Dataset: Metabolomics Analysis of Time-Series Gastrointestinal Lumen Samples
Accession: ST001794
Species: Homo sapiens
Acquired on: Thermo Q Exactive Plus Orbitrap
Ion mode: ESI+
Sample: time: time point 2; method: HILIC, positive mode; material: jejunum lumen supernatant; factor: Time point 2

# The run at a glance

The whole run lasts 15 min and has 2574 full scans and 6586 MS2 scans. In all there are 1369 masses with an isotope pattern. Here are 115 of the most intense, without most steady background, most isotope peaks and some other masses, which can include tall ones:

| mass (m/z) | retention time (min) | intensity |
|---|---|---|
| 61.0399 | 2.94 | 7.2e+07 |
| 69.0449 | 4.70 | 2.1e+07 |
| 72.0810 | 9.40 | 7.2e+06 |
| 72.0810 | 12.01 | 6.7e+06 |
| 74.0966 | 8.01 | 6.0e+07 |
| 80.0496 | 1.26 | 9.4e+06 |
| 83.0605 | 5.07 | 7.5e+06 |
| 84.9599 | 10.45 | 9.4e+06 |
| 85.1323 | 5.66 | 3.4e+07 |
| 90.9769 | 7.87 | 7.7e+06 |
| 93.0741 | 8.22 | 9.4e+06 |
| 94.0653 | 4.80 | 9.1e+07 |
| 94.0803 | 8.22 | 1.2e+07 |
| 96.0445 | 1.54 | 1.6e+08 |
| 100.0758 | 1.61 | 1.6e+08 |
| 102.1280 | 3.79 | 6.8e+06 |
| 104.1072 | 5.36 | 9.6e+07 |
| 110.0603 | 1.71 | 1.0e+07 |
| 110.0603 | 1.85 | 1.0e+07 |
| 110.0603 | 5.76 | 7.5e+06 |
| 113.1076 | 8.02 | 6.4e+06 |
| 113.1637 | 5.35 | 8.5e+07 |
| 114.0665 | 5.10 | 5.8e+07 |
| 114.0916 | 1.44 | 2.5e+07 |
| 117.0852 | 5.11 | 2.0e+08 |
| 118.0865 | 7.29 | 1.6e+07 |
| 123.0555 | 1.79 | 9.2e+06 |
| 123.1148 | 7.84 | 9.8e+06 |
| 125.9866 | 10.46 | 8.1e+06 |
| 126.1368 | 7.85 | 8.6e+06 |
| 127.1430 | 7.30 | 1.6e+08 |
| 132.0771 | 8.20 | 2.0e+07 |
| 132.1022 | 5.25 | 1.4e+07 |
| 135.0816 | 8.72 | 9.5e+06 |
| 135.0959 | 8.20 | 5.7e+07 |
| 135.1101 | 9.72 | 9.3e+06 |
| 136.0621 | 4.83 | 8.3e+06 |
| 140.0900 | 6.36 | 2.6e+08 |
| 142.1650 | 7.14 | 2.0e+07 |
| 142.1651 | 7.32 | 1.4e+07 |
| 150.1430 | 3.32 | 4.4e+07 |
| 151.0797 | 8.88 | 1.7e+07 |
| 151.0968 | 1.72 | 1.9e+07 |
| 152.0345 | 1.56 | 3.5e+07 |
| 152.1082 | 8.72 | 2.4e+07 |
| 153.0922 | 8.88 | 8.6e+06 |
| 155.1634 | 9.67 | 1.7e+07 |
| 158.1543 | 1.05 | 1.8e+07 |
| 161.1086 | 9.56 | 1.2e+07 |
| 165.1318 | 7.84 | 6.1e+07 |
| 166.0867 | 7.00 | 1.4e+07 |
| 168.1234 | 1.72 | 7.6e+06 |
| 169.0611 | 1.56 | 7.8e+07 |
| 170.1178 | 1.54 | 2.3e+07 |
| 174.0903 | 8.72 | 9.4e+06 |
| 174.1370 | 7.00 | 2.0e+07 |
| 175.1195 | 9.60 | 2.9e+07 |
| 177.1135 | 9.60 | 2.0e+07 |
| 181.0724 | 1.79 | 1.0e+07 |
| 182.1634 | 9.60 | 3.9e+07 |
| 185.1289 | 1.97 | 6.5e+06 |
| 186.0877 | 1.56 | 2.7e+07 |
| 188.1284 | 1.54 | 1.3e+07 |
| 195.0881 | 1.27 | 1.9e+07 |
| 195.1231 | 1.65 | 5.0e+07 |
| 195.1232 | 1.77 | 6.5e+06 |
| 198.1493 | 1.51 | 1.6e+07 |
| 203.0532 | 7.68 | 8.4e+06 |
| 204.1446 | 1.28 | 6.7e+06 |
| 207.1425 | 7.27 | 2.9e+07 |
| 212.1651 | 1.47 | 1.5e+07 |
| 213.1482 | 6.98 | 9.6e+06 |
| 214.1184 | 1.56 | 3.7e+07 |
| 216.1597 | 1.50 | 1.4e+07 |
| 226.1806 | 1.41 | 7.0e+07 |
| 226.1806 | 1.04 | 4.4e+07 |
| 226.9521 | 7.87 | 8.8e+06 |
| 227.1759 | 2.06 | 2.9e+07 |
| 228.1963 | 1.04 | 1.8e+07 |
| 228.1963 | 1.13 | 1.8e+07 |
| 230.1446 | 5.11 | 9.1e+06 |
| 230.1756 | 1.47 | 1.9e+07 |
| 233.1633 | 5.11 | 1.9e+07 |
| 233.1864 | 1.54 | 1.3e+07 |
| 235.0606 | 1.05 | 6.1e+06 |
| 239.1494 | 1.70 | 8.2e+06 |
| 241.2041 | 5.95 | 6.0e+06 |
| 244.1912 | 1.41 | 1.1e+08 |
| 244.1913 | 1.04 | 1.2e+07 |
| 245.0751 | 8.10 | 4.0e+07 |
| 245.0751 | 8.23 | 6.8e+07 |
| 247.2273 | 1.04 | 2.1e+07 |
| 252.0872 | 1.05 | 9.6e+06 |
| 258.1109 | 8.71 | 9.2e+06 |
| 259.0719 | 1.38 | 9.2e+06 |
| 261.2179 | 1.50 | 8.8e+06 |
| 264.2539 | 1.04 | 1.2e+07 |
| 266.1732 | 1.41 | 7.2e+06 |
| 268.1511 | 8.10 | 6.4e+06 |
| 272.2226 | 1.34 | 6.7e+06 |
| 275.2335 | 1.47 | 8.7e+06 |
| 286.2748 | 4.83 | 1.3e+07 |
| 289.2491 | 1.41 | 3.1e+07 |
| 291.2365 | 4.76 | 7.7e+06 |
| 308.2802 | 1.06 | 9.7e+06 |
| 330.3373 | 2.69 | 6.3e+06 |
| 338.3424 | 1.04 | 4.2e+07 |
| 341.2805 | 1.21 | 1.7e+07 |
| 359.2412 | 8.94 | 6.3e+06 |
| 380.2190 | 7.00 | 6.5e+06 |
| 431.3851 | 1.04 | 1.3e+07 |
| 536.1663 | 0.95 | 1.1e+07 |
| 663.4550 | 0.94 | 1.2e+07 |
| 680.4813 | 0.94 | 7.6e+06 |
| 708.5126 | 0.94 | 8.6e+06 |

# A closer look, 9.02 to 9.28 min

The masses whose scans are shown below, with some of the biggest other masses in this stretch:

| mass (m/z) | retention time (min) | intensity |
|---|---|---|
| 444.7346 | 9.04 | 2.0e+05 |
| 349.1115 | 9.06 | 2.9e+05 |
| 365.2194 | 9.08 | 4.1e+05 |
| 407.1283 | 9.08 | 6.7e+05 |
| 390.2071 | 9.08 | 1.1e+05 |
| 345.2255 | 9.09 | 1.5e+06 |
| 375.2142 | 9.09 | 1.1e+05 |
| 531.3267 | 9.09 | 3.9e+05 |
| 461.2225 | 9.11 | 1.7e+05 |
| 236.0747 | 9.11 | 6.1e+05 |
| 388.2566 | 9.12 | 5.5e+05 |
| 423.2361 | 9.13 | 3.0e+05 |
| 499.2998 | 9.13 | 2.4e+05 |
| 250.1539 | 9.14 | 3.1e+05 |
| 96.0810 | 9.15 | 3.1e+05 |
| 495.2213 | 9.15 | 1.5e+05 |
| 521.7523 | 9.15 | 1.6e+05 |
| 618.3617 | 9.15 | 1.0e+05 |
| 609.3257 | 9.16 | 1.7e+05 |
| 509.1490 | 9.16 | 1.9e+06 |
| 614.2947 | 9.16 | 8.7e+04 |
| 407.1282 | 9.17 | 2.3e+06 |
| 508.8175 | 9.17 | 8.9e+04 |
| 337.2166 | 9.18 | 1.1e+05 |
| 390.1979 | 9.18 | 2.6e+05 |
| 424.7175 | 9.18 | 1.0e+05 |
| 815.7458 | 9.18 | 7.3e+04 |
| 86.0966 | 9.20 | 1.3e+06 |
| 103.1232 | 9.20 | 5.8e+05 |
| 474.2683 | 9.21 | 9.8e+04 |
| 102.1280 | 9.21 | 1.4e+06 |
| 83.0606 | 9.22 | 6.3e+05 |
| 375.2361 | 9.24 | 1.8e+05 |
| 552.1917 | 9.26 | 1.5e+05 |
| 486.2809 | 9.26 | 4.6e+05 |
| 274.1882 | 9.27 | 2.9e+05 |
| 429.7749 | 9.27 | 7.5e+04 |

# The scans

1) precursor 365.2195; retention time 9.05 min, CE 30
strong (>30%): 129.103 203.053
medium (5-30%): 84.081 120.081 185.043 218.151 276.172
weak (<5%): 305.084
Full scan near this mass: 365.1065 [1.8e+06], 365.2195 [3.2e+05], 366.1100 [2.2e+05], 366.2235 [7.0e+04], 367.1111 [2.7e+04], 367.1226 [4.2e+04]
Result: Composition C18H29N4O4+; not identified further. A better scan would help confirm this. The spectrum may be mixed.

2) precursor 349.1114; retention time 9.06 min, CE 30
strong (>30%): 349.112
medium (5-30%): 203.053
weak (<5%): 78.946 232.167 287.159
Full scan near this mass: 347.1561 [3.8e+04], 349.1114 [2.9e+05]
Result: Precursor loses C6H10O4 to 203.053. Ion C12H22NaO10+, likely [M+Na]+ of C12H22O10; structure open.

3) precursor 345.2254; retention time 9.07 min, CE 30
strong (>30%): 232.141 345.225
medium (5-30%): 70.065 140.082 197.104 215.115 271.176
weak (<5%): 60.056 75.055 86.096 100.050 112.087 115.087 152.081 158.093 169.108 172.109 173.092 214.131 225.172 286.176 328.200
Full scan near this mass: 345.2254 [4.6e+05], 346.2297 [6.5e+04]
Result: Tentatively Gly-Arg-Ile, CCC(C)C(NC(=O)C(CCCN=C(N)N)NC(=O)CN)C(=O)O or a related isomer (C14H28N6O4, [M+H]+).

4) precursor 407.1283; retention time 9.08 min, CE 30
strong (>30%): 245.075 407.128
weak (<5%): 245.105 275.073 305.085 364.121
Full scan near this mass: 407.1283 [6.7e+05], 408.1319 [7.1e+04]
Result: Precursor loses C6H10O5 to 245.075. Ion C13H24N2NaO11+, likely [M+Na]+ of C13H24N2O11; structure open.

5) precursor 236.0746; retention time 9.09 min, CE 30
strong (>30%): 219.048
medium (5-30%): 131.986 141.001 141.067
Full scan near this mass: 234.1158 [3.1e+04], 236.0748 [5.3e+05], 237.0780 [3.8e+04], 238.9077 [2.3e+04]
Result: Precursor loses NH3 to 219.048. Assigned product ions: 219.048 C12H11O2S+, 141.001 C6H5O2S+. Ion formula probably C12H14NO2S+.

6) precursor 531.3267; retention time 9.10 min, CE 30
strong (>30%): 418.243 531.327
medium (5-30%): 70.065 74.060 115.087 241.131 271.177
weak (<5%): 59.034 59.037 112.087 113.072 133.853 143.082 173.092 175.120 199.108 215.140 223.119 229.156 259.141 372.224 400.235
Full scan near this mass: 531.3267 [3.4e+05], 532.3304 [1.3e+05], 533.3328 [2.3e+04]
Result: Ion C22H43N8O7+, likely [M+H]+ of C22H42N8O7; structure open.
Possible structures for C22H42N8O7 [M+H]+ (probability): 0.08 CC(C)CC(NC(=O)C(CCCNC(=N)N)NC(=O)C(NC(=O)C(C)NC(=O)C(C)N)C(C)O)C(=O)O (in silico) | 0.04 CCC(C)C(NC(=O)C(CCCNC(=N)N)NC(=O)C(NC(=O)C(C)NC(=O)C(C)N)C(C)O)C(=O)O (in silico) | 0.88 other

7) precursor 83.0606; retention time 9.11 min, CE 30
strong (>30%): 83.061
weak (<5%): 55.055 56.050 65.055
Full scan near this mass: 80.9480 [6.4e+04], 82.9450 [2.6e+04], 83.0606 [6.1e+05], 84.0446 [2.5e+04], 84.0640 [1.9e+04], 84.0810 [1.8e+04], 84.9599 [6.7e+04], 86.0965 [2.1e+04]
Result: Precursor loses HCN to 56.050. Ion C4H7N2+, likely [M+H]+ of C4H6N2; structure open.
Possible structures for C4H6N2 [M+H]+ (probability): 0.34 Fomepizole, Cc1cn[nH]c1 | 0.10 2-Methylimidazole, Cc1ncc[nH]1 | 0.08 1-Methylimidazole, Cn1ccnc1 | 0.48 other

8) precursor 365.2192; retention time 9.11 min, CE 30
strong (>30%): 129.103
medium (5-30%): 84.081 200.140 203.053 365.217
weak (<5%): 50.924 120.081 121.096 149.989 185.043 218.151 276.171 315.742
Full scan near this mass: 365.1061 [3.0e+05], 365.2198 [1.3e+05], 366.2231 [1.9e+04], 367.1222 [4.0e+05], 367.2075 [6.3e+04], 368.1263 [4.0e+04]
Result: Peaks explained: 200.140 C9H18N3O2+, 129.103 C6H13N2O+, 120.081 C8H10N+, 84.081 C5H10N+. Tentatively Lys-Ala-Phe, CC(NC(=O)C(N)CCCCN)C(=O)NC(Cc1ccccc1)C(=O)O or a related isomer (C18H28N4O4, [M+H]+). The spectrum may be mixed.

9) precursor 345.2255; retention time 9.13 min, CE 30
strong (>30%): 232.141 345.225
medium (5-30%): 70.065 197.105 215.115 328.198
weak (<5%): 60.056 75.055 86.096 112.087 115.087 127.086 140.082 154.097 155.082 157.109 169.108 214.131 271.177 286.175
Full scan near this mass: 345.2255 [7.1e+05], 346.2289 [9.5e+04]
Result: Precursor loses NH3 to 328.198. Tentatively Arg-Gly-Ile, CCC(C)C(NC(=O)CNC(=O)C(N)CCCN=C(N)N)C(=O)O or a related isomer (C14H28N6O4, [M+H]+).
Possible structures for C14H28N6O4 [M+H]+ (probability): 0.07 Arg-Gly-Ile, CCC(C)C(NC(=O)CNC(=O)C(N)CCCN=C(N)N)C(=O)O | 0.03 Arg-Gly-Leu, CC(C)CC(NC(=O)CNC(=O)C(N)CCCN=C(N)N)C(=O)O | 0.90 other

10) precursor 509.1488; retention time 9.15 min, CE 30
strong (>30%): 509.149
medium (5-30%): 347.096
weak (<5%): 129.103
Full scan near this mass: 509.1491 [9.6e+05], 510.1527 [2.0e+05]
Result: Precursor loses C6H10O5 to 347.096. Ion formula probably C18H30NaO15+.

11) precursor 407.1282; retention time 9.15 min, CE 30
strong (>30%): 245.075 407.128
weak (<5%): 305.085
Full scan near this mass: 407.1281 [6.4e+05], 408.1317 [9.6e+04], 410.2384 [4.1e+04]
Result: Precursor loses C6H10O5 to 245.075. Ion C13H24N2NaO11+, likely [M+Na]+ of C13H24N2O11; structure open.

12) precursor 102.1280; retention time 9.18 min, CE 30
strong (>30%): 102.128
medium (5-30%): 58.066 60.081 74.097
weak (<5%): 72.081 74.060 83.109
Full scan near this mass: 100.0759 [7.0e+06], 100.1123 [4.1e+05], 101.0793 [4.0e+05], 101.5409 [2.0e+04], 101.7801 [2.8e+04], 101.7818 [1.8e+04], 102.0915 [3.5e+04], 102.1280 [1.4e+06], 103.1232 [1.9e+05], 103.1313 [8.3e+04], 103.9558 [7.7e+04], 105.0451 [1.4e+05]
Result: Composition C6H16N+; not identified further.

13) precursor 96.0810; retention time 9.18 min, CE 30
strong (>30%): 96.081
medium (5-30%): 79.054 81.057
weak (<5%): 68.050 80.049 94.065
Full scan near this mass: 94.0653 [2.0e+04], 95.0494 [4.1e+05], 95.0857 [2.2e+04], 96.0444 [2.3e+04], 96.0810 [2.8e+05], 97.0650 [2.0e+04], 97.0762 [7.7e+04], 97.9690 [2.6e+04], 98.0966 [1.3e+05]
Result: Composition C6H10N+; not identified further.

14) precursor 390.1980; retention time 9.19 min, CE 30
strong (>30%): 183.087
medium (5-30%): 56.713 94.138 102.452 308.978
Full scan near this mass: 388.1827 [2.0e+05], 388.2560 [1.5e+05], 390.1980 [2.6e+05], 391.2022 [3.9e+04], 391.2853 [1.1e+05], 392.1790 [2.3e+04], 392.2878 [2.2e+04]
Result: Ion C14H32NO11+, likely [M+NH4]+ of C14H28O11; structure open. A better scan would help confirm this.

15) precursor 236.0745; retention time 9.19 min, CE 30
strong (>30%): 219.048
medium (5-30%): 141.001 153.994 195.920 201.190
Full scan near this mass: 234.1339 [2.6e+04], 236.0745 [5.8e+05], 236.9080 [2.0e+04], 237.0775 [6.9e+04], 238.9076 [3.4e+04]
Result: Composition C12H14NO2S+; not identified further.

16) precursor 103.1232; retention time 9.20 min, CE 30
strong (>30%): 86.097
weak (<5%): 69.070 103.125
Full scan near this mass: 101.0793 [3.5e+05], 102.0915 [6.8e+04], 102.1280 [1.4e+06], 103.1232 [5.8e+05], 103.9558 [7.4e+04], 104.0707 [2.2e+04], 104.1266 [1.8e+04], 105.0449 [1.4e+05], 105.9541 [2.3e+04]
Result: Best structure, with high confidence: Cadaverine, NCCCCCN (C5H14N2, [M+H]+).
Possible structures for C5H14N2 [M+H]+ (probability): 0.91 Cadaverine, NCCCCCN | 0.09 other

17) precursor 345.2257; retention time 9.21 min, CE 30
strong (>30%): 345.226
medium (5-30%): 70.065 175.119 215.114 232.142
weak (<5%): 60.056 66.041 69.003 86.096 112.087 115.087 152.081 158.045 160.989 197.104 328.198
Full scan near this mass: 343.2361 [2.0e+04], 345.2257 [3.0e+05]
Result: Ion C14H29N6O4+, likely [M+H]+ of C14H28N6O4; structure open.
Possible structures for C14H28N6O4 [M+H]+ (probability): 0.16 Arg-Gly-Ile, CCC(C)C(NC(=O)CNC(=O)C(N)CCCN=C(N)N)C(=O)O | 0.05 Arg-Gly-Leu, CC(C)CC(NC(=O)CNC(=O)C(N)CCCN=C(N)N)C(=O)O | 0.03 Ile-Gly-Arg, CCC(C)C(N)C(=O)NCC(=O)NC(CCCN=C(N)N)C(=O)O | 0.76 other

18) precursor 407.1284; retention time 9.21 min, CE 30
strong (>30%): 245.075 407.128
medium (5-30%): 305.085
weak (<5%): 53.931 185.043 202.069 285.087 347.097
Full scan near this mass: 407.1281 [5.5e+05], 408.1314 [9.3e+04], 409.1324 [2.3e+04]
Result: Precursor loses C6H10O5 to 245.075. Ion C13H24N2NaO11+, likely [M+Na]+ of C13H24N2O11; structure open.

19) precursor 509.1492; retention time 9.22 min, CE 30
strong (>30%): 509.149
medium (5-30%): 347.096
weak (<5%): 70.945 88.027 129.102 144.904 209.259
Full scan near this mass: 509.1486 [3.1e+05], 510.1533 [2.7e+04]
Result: Precursor loses C6H10O5 to 347.096. Low-mass fragments fit 129.102 C6H13N2O+.

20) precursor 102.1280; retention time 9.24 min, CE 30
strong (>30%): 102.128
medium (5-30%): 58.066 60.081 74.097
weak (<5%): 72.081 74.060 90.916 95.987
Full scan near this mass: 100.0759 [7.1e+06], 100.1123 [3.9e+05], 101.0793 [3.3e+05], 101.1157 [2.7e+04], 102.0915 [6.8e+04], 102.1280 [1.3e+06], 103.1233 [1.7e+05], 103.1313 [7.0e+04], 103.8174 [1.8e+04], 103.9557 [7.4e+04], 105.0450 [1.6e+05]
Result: Composition C6H16N+; not identified further.

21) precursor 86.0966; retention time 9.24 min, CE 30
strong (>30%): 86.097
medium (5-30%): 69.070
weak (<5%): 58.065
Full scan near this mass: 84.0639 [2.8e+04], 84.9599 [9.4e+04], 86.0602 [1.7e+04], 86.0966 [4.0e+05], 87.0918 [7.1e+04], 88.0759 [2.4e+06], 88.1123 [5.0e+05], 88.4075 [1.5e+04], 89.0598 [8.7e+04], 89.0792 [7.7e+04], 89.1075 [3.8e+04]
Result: Elutes with scan 16, and together they fit one molecule, C5H14N2, as [M+H]+ there and [M+H-NH3]+ here. The ion is then C5H12N+.
Possible structures for C5H11N [M+H]+ (probability): 0.18 Piperidine, C1CCNCC1 | 0.82 other

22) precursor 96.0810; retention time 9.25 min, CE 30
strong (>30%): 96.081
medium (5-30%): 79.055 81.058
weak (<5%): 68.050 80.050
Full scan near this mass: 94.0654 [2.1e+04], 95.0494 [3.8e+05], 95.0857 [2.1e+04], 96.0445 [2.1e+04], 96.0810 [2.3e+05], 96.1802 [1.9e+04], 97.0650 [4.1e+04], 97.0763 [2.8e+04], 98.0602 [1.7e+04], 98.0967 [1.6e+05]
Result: Assigned product ions: 80.050 C5H6N+, 79.055 C6H7+, 68.050 C4H6N+. Ion C6H10N+, likely [M+H]+ of C6H9N; structure open.
Possible structures for C6H9N [M+H]+ (probability): 0.47 2,5-Dimethyl-1H-pyrrole, Cc1ccc(C)[nH]1 | 0.06 2,4-dimethyl-1H-pyrrole, Cc1c[nH]c(C)c1 | 0.05 2,3-dimethyl-1H-pyrrole, Cc1cc[nH]c1C | 0.03 3,4-dimethyl-1H-pyrrole, Cc1c[nH]cc1C | 0.39 other

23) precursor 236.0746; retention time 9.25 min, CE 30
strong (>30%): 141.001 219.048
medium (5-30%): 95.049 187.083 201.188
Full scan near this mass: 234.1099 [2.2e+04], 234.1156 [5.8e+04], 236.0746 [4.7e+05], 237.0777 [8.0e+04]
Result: Best structure, with high confidence: Diphenylsulfone, O=S(=O)(c1ccccc1)c1ccccc1 (C12H10O2S, [M+NH4]+).
Possible structures for C12H10O2S [M+NH4]+ (probability): 0.95 Diphenylsulfone, O=S(=O)(c1ccccc1)c1ccccc1 | 0.05 other

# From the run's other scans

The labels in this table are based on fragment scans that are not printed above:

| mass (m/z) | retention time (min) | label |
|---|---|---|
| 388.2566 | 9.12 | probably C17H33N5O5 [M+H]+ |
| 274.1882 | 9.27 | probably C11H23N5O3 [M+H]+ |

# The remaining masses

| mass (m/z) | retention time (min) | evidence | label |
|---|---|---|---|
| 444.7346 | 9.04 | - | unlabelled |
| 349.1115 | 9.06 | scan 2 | probably C12H22O10 [M+Na]+ |
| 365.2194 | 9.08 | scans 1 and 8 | tentatively Lys-Ala-Phe or an isomer, C18H28N4O4 [M+H]+ (the spectrum may be mixed) |
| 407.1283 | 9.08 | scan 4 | probably C13H24N2O11 [M+Na]+ |
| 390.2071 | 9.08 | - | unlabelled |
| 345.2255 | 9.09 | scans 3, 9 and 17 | tentatively Gly-Arg-Ile or an isomer, C14H28N6O4 [M+H]+ |
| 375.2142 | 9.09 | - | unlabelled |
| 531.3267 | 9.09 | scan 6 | probably C22H42N8O7 [M+H]+ |
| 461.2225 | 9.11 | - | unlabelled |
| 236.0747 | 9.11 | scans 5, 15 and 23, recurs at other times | Diphenylsulfone, C12H10O2S [M+NH4]+, usually a lab contaminant (perhaps background, or a peak's tail) |
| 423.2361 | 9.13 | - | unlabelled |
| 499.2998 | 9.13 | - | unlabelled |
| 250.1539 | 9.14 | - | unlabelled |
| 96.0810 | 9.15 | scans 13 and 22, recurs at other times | probably C6H9N [M+H]+ (perhaps background, or a peak's tail) |
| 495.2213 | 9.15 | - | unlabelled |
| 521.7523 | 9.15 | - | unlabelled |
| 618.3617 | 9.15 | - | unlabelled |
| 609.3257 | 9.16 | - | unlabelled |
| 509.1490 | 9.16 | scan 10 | tentatively C18H30NaO15+ |
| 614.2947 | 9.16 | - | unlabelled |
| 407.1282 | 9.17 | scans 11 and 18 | probably C13H24N2O11 [M+Na]+ |
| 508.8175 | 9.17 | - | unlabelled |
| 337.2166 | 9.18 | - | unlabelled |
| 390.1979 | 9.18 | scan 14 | probably C14H28O11 [M+NH4]+ |
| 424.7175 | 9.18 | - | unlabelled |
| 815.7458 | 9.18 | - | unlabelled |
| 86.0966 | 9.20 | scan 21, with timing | probably [M+H-NH3]+ of the molecule that gives 103.1232 (Cadaverine) |
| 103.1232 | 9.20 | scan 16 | Cadaverine, C5H14N2 [M+H]+ |
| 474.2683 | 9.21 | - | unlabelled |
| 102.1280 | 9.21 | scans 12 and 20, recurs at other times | C6H16N+ (perhaps background, or a peak's tail) |
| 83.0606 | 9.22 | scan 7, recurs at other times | probably C4H6N2 [M+H]+ (perhaps background, or a peak's tail) |
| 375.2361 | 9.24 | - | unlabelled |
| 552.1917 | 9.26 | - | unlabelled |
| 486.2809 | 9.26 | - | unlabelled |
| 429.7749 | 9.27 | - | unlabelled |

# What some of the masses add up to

- At 9.20 min, 2 masses probably come from one molecule, Cadaverine (C5H14N2): 103.1232 [M+H]+ and 86.0966 [M+H-NH3]+.